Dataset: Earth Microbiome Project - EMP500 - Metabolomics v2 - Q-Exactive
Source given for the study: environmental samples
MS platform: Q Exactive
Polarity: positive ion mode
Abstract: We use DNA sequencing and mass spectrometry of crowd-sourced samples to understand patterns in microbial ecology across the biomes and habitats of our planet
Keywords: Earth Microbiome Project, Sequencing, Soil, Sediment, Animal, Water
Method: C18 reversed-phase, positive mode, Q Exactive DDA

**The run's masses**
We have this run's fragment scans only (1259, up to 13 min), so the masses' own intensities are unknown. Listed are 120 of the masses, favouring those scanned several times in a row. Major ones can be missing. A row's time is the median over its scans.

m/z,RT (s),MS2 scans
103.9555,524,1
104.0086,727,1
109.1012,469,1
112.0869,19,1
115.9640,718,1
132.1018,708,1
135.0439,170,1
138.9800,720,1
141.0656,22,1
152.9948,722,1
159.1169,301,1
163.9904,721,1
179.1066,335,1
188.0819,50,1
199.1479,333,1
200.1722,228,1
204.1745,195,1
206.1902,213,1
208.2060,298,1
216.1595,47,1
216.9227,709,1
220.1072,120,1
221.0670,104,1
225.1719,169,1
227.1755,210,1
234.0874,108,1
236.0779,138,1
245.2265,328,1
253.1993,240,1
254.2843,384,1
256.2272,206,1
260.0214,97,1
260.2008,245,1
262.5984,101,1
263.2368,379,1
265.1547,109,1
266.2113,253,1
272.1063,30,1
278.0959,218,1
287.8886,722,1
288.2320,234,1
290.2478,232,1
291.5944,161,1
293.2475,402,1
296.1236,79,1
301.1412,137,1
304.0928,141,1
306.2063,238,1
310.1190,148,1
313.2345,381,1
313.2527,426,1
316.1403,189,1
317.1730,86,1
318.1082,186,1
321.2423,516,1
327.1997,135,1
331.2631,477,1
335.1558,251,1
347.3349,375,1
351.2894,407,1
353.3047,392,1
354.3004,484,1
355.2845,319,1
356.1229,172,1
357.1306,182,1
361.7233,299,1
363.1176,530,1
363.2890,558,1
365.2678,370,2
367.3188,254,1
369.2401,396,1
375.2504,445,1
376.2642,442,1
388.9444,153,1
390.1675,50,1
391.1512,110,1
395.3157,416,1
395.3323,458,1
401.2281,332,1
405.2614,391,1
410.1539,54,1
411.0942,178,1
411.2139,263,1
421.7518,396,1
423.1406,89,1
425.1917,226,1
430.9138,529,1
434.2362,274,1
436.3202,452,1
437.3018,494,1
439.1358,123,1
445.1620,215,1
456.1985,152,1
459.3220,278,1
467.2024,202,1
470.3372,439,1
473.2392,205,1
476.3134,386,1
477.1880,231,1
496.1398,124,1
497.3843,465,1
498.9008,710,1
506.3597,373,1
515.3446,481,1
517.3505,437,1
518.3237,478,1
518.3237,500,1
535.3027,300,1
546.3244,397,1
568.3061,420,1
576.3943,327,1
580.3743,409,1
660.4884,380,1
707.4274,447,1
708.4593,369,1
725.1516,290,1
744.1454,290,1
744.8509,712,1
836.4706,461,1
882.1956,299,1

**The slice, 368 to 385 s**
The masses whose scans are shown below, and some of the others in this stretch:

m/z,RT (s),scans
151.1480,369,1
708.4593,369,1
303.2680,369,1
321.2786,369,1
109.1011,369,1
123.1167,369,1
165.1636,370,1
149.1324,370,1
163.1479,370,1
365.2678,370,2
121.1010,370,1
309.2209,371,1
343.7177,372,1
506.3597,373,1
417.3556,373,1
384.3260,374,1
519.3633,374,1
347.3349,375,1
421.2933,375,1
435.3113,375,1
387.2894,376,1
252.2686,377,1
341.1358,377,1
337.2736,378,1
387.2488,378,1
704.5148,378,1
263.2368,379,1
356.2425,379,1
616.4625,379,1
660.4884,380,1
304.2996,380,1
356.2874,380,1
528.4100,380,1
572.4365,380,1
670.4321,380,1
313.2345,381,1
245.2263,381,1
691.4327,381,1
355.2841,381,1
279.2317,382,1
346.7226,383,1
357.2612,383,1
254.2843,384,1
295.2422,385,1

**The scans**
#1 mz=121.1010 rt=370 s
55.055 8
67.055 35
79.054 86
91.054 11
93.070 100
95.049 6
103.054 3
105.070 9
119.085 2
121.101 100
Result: Composition C9H13+; not identified further.
Annotated peaks: 55.055 C4H7+ (loss of C5H6) | 67.055 C5H7+ (loss of C4H6) | 79.054 C6H7+ (loss of C3H6) | 91.054 C7H7+ (loss of C2H6) | 93.070 C7H9+ (loss of C2H4) | 105.070 C8H9+ (loss of CH4) | 121.101 C9H13+ precursor

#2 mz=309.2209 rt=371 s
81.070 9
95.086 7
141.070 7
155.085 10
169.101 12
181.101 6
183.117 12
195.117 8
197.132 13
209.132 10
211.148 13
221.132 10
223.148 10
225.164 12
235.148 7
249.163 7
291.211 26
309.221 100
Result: Composition C22H29O+; not identified further.
Annotated peaks: 81.070 C6H9+ | 95.086 C7H11+ | 141.070 C11H9+ | 155.085 C12H11+ | 169.101 C13H13+ | 181.101 C14H13+ | 183.117 C14H15+ | 195.117 C15H15+ | 197.132 C15H17+ | 209.132 C16H17+ | 211.148 C16H19+ (loss of C6H10O) | 221.132 C17H17+ (loss of C5H12O) | 223.148 C17H19+ (loss of C5H10O) | 225.164 C17H21+ (loss of C5H8O) | 235.148 C18H19+ (loss of C4H10O) | 249.163 C19H21+ (loss of C3H8O) | 291.211 C22H27+ (loss of H2O) | 309.221 C22H29O+ precursor

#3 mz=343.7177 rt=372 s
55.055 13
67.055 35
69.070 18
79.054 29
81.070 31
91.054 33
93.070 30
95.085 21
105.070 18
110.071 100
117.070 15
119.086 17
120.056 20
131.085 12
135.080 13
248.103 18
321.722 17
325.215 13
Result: Fragments with one fitting formula: 135.080 C9H11O+, 131.085 C10H11+, 120.056 C6H6N3+, 119.086 C9H11+, 117.070 C9H9+, 110.071 C5H8N3+, 105.070 C8H9+, 95.085 C7H11+, 93.070 C7H9+, 91.054 C7H7+, 81.070 C6H9+, 79.054 C6H7+, 69.070 C5H9+, 67.055 C5H7+. Often a marker: 110.071 (histidine immonium), 91.054 (benzyl or tropylium); isomers are possible.

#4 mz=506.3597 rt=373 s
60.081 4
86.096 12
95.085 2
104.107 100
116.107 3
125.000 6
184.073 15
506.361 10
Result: Likely the lipid LPC O-18:2 (C26H52NO6P, [M+H]+).
Annotated peaks: 60.081 C3H10N+ | 86.096 C5H12N+ | 104.107 C5H14NO+ | 125.000 C2H6O4P+ | 184.073 C5H15NO4P+ | 506.361 C26H53NO6P+ precursor

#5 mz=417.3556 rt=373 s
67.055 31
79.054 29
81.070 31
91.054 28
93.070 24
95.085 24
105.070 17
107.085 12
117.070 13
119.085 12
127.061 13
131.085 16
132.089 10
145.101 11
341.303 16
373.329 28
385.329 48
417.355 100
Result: Losses from the precursor: CH4O to 385.329. Fragments with one fitting formula: 145.101 C11H13+, 131.085 C10H11+, 119.085 C9H11+, 117.070 C9H9+, 107.085 C8H11+, 105.070 C8H9+, 95.085 C7H11+, 93.070 C7H9+, 91.054 C7H7+, 81.070 C6H9+, 79.054 C6H7+, 67.055 C5H7+. Often a marker: 91.054 (benzyl or tropylium); isomers are possible.

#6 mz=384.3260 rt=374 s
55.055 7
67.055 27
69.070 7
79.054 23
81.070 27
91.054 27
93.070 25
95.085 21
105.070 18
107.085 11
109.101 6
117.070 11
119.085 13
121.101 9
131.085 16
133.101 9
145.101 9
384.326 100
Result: Composition C26H42NO+; not identified further.
Annotated peaks: 55.055 C4H7+ | 67.055 C5H7+ | 69.070 C5H9+ | 79.054 C6H7+ | 81.070 C6H9+ | 91.054 C7H7+ | 93.070 C7H9+ | 95.085 C7H11+ | 105.070 C8H9+ | 107.085 C8H11+ | 109.101 C8H13+ | 117.070 C9H9+ | 119.085 C9H11+ | 121.101 C9H13+ | 131.085 C10H11+ | 133.101 C10H13+ | 145.101 C11H13+ | 384.326 C26H42NO+ precursor

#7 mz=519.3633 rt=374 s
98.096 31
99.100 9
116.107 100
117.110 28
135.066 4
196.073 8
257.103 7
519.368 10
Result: Fragments with one fitting formula: 116.107 C6H14NO+, 98.096 C6H12N+.

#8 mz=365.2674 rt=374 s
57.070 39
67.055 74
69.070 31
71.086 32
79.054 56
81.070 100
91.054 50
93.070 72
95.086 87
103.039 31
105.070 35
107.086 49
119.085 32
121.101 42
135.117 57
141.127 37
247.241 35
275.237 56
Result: Composition C22H37O4+; not identified further.
Annotated peaks: 57.070 C4H9+ | 67.055 C5H7+ | 69.070 C5H9+ | 71.086 C5H11+ | 79.054 C6H7+ | 81.070 C6H9+ | 91.054 C7H7+ | 93.070 C7H9+ | 95.086 C7H11+ | 103.039 C4H7O3+ | 105.070 C8H9+ | 107.086 C8H11+ | 119.085 C9H11+ | 121.101 C9H13+ | 135.117 C10H15+ | 141.127 C9H17O+ | 247.241 C18H31+ | 275.237 C19H31O+ (loss of C3H6O3)

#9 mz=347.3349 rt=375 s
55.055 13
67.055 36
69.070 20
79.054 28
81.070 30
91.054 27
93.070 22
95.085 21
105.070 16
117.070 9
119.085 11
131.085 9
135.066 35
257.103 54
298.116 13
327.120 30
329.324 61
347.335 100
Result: Ion C20H44NO3+, likely [M+H]+ of C20H43NO3; structure open. The selected precursor is its M+1 isotope peak.

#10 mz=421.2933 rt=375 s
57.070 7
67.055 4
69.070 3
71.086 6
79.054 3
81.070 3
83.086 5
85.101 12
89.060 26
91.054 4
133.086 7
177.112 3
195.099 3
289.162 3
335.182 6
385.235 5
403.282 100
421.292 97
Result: Losses from the precursor: H2O to 403.282. Fragments with one fitting formula: 133.086 C6H13O3+, 89.060 C4H9O2+, 85.101 C6H13+, 83.086 C6H11+, 71.086 C5H11+, 57.070 C4H9+. Often a marker: 89.060 (polyethylene glycol unit); isomers are possible. Ranked ion formulas (unconfirmed): C23H42NaO5+ 0.29.

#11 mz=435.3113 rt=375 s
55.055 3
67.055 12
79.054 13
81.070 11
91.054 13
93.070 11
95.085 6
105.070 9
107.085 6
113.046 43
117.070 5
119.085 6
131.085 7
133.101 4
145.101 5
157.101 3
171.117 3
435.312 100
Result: Fragments with one fitting formula: 171.117 C13H15+, 157.101 C12H13+, 145.101 C11H13+, 133.101 C10H13+, 131.085 C10H11+, 119.085 C9H11+, 117.070 C9H9+, 107.085 C8H11+, 105.070 C8H9+, 95.085 C7H11+, 93.070 C7H9+, 91.054 C7H7+, 81.070 C6H9+, 79.054 C6H7+, 67.055 C5H7+, 55.055 C4H7+. Often a marker: 91.054 (benzyl or tropylium); isomers are possible.

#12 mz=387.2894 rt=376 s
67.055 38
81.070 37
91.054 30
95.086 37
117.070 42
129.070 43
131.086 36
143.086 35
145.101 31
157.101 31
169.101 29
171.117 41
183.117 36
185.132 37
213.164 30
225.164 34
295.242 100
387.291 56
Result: Composition C25H39O3+; not identified further. Class: Glycerolipids.
Annotated peaks: 67.055 C5H7+ | 81.070 C6H9+ | 91.054 C7H7+ | 95.086 C7H11+ | 117.070 C9H9+ | 129.070 C10H9+ | 131.086 C10H11+ | 143.086 C11H11+ | 145.101 C11H13+ | 157.101 C12H13+ | 169.101 C13H13+ | 171.117 C13H15+ | 183.117 C14H15+ | 185.132 C14H17+ | 213.164 C16H21+ | 225.164 C17H21+ | 295.242 C22H31+ (loss of C3H8O3) | 387.291 C25H39O3+ precursor

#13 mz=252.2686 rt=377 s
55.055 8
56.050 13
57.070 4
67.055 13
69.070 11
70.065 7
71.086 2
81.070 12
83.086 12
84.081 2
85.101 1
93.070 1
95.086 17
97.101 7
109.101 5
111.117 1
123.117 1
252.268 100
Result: Composition C17H34N+; not identified further.
Annotated peaks: 55.055 C4H7+ | 56.050 C3H6N+ | 57.070 C4H9+ | 67.055 C5H7+ | 69.070 C5H9+ | 70.065 C4H8N+ | 71.086 C5H11+ | 81.070 C6H9+ | 83.086 C6H11+ | 84.081 C5H10N+ | 85.101 C6H13+ | 93.070 C7H9+ | 95.086 C7H11+ | 97.101 C7H13+ | 109.101 C8H13+ | 111.117 C8H15+ | 123.117 C9H15+ | 252.268 C17H34N+ precursor

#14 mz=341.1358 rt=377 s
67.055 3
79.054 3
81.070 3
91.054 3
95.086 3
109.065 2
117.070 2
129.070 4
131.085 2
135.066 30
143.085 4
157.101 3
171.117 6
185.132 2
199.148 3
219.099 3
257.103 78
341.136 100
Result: Ion C16H17N6O3+, likely [M+H]+ of C16H16N6O3; structure open.
Possible structures for C16H16N6O3 [M+H]+ (probability): 0.12 clathridimine, CN1C(=N)NC(=Nc2nc(Cc3ccc4c(c3)OCO4)cn2C)C1=O | 0.05 Cc1noc(CNc2ncc(Cc3ccc4c(c3)OCO4)c(N)n2)n1 (in silico) | 0.83 something else
Annotated peaks: 67.055 C5H7+ | 81.070 C6H9+ | 129.070 C10H9+ | 135.066 C6H7N4+ | 143.085 C11H11+ | 257.103 C13H13N4O2+ (loss of C3H4N2O) | 341.136 C16H17N6O3+ precursor

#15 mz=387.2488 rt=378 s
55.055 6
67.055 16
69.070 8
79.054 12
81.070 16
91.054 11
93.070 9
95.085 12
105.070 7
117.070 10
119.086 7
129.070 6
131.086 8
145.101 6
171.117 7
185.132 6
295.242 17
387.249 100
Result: Ion C22H36NaO4+, likely [M+Na]+ of C22H36O4; structure open.
Annotated peaks: 55.055 C4H7+ | 67.055 C5H7+ | 69.070 C5H9+ | 79.054 C6H7+ | 81.070 C6H9+ | 91.054 C7H7+ | 93.070 C7H9+ | 95.085 C7H11+ | 105.070 C8H9+ | 117.070 C9H9+ | 119.086 C9H11+ | 129.070 C10H9+ | 131.086 C10H11+ | 145.101 C11H13+ | 171.117 C13H15+ | 185.132 C14H17+ | 295.242 C22H31+ | 387.249 C22H36NaO4+ precursor

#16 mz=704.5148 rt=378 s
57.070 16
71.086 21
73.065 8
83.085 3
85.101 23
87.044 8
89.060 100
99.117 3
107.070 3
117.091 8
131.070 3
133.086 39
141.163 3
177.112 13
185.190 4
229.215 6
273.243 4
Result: Tentatively CCCCCCCCCCOCCOCCOCCOCCOCCOCCOCCOCCOCCOCCOCCOCCO or a related isomer (C34H70O13, [M+NH4]+). Class: Organooxygen compounds.
Annotated peaks: 57.070 C4H9+ | 71.086 C5H11+ | 73.065 C4H9O+ | 85.101 C6H13+ | 87.044 C4H7O2+ | 89.060 C4H9O2+ | 117.091 C6H13O2+ | 133.086 C6H13O3+ | 177.112 C8H17O4+ | 229.215 C14H29O2+

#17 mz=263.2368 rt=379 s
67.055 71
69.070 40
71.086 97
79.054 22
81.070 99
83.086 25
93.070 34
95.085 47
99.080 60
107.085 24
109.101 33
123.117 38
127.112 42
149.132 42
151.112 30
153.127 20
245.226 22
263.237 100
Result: Composition C18H31O+; not identified further.
Annotated peaks: 67.055 C5H7+ | 69.070 C5H9+ | 71.086 C5H11+ | 79.054 C6H7+ | 81.070 C6H9+ | 83.086 C6H11+ | 93.070 C7H9+ | 95.085 C7H11+ | 99.080 C6H11O+ | 107.085 C8H11+ | 109.101 C8H13+ | 123.117 C9H15+ | 127.112 C8H15O+ | 149.132 C11H17+ | 151.112 C10H15O+ | 153.127 C10H17O+ | 245.226 C18H29+ (loss of H2O) | 263.237 C18H31O+ precursor

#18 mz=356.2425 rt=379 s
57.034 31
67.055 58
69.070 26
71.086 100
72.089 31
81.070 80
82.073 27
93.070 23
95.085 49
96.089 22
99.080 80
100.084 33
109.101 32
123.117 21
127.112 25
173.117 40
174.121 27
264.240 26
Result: Fragments with one fitting formula: 173.117 C9H17O3+, 127.112 C8H15O+, 123.117 C9H15+, 109.101 C8H13+, 99.080 C6H11O+, 95.085 C7H11+, 93.070 C7H9+, 81.070 C6H9+, 71.086 C5H11+, 69.070 C5H9+, 67.055 C5H7+, 57.034 C3H5O+. Ranked ion formulas (unconfirmed): C19H34NO5+ 0.31.

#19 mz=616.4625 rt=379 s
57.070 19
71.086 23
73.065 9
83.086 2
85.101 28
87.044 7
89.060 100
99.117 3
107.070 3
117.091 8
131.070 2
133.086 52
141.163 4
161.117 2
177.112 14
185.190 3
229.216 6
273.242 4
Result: Level 3: related to the [M+NH4]+ ion of Polidocanol, CCCCCCCCCCCCOCCOCCOCCOCCOCCOCCOCCOCCOCCO, with +O (+15.9949 Da). Likely C30H62O11, observed as [M+NH4]+. Likely change: an extra oxygen (hydroxylated or oxidized form).
Annotated peaks: 57.070 C4H9+ | 71.086 C5H11+ | 73.065 C4H9O+ | 83.086 C6H11+ | 85.101 C6H13+ | 87.044 C4H7O2+ | 89.060 C4H9O2+ | 99.117 C7H15+ | 107.070 C4H11O3+ | 117.091 C6H13O2+ | 131.070 C6H11O3+ | 133.086 C6H13O3+ | 161.117 C8H17O3+ | 177.112 C8H17O4+ | 185.190 C12H25O+ | 229.216 C14H29O2+ | 273.242 C16H33O3+

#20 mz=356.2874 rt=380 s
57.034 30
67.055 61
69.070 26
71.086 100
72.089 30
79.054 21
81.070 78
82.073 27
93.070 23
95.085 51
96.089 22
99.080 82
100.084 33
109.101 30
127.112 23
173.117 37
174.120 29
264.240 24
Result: Tentatively the lipid MG 18:2 (C21H38O4, [M+H]+). The selected precursor is its M+1 isotope peak.

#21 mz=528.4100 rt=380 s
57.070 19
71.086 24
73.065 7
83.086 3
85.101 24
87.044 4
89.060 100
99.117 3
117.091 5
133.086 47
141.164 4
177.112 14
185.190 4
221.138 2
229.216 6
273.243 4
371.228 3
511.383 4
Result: Likely CCCCCCCCCCOCCOCCOCCOCCOCCOCCOCCOCCO or a close isomer (C26H54O9, [M+NH4]+). Class: Organooxygen compounds.
Annotated peaks: 57.070 C4H9+ | 71.086 C5H11+ | 73.065 C4H9O+ | 85.101 C6H13+ | 87.044 C4H7O2+ | 89.060 C4H9O2+ | 117.091 C6H13O2+ | 133.086 C6H13O3+ | 177.112 C8H17O4+ | 229.216 C14H29O2+ | 273.243 C16H33O3+ | 511.383 C26H55O9+ (loss of NH3)

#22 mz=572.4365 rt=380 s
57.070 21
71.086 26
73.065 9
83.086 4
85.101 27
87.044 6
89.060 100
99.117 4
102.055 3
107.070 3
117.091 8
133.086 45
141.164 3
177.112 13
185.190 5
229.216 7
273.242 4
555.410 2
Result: Tentatively CCCCCCCCCCOCCOCCOCCOCCOCCOCCOCCOCCOCCO or a related isomer (C28H58O10, [M+NH4]+). Class: Organooxygen compounds.
Annotated peaks: 57.070 C4H9+ | 71.086 C5H11+ | 73.065 C4H9O+ | 85.101 C6H13+ | 87.044 C4H7O2+ | 89.060 C4H9O2+ | 99.117 C7H15+ | 117.091 C6H13O2+ | 133.086 C6H13O3+ | 177.112 C8H17O4+ | 185.190 C12H25O+ | 229.216 C14H29O2+ | 273.242 C16H33O3+

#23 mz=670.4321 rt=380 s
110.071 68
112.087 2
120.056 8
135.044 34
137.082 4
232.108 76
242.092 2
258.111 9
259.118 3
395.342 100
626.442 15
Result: Losses from the precursor: CO2 to 626.442. Fragments with one fitting formula: 120.056 C6H6N3+, 110.071 C5H8N3+. Often a marker: 110.071 (histidine immonium); isomers are possible.

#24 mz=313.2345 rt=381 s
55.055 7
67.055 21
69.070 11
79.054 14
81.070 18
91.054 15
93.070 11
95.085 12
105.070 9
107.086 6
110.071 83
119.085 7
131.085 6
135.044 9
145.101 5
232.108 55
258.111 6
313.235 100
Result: Best ion formula, uncertain: C16H34NaO4+. This ion alone may not settle the call.

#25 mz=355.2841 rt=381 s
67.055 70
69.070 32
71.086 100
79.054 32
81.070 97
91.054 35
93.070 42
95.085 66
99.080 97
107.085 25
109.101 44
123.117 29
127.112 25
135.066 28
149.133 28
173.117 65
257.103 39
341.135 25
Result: Tentatively the lipid MG 18:2 (C21H38O4, [M+H]+).
Annotated peaks: 67.055 C5H7+ | 69.070 C5H9+ | 71.086 C5H11+ | 79.054 C6H7+ | 81.070 C6H9+ | 91.054 C7H7+ | 93.070 C7H9+ | 95.085 C7H11+ | 99.080 C6H11O+ | 107.085 C8H11+ | 109.101 C8H13+ | 123.117 C9H15+ | 127.112 C8H15O+ | 149.133 C11H17+ | 173.117 C9H17O3+

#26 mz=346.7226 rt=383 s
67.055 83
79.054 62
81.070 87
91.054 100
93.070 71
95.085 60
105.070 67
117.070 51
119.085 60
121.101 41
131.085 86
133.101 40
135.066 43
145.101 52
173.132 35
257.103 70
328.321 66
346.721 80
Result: Fragments with one fitting formula: 145.101 C11H13+, 135.066 C6H7N4+, 133.101 C10H13+, 131.085 C10H11+, 121.101 C9H13+, 119.085 C9H11+, 117.070 C9H9+, 105.070 C8H9+, 95.085 C7H11+, 93.070 C7H9+, 91.054 C7H7+, 81.070 C6H9+, 79.054 C6H7+, 67.055 C5H7+. Often a marker: 91.054 (benzyl or tropylium); isomers are possible.

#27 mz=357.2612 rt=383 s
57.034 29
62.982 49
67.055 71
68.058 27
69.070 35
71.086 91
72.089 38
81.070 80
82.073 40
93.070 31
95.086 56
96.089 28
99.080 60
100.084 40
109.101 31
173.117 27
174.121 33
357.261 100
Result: Fragments with one fitting formula: 109.101 C8H13+, 99.080 C6H11O+, 95.086 C7H11+, 93.070 C7H9+, 81.070 C6H9+, 71.086 C5H11+, 69.070 C5H9+, 67.055 C5H7+.

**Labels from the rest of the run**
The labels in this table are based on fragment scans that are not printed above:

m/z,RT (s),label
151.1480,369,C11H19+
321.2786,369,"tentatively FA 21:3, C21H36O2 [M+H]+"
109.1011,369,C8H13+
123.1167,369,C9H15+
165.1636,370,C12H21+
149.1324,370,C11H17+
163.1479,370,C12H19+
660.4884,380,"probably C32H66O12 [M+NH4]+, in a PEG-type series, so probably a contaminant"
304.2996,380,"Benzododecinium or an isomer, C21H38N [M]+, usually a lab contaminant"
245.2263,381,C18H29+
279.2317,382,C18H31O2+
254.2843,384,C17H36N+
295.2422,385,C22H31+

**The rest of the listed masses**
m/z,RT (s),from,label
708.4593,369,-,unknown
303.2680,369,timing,probably [M+H-H2O]+ of the molecule that gives 321.2786 (tentatively FA 21:3)
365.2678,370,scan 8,C22H37O4+
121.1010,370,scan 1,C9H13+
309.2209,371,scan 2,C22H29O+
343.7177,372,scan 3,unknown
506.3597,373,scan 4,"likely LPC O-18:2, C26H52NO6P [M+H]+"
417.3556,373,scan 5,unknown
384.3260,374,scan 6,C26H42NO+
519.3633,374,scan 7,unknown
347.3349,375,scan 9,perhaps an isotope peak of C20H44NO3+
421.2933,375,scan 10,unknown
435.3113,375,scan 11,unknown
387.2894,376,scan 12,C25H39O3+
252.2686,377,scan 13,C17H34N+
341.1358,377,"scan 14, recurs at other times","probably C16H16N6O3 [M+H]+ (perhaps background, or a peak's tail)"
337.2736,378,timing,probably [M+H-H2O]+ of the molecule that gives 355.2841 (tentatively MG 18:2)
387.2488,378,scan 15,probably C22H36O4 [M+Na]+
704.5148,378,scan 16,"tentatively CCCCCCCCCCOCCOCCOCCOCCOCCOCCOCCOCCOCCOCCOCCOCCO or an isomer, C34H70O13 [M+NH4]+, usually a lab contaminant"
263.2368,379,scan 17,C18H31O+
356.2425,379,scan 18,unknown
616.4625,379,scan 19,"probably C30H62O11 [M+NH4]+, in a PEG-type series, so probably a contaminant"
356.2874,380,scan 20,perhaps an isotope peak of C21H39O4+
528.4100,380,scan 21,"likely CCCCCCCCCCOCCOCCOCCOCCOCCOCCOCCOCCO or an isomer, C26H54O9 [M+NH4]+, usually a lab contaminant"
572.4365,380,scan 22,"tentatively CCCCCCCCCCOCCOCCOCCOCCOCCOCCOCCOCCOCCO or an isomer, C28H58O10 [M+NH4]+, usually a lab contaminant"
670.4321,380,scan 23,unknown
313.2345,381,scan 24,tentatively C16H34NaO4+
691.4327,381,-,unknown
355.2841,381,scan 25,"tentatively MG 18:2, C21H38O4 [M+H]+"
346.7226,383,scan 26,unknown
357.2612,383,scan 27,unknown

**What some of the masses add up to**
- At 369 s, 2 masses probably come from one molecule, tentatively FA 21:3 (C21H36O2): 321.2786 [M+H]+ and 303.2680 [M+H-H2O]+.
- At 381 s, 2 masses probably come from one molecule, tentatively MG 18:2 (C21H38O4): 355.2841 [M+H]+ and 337.2736 [M+H-H2O]+.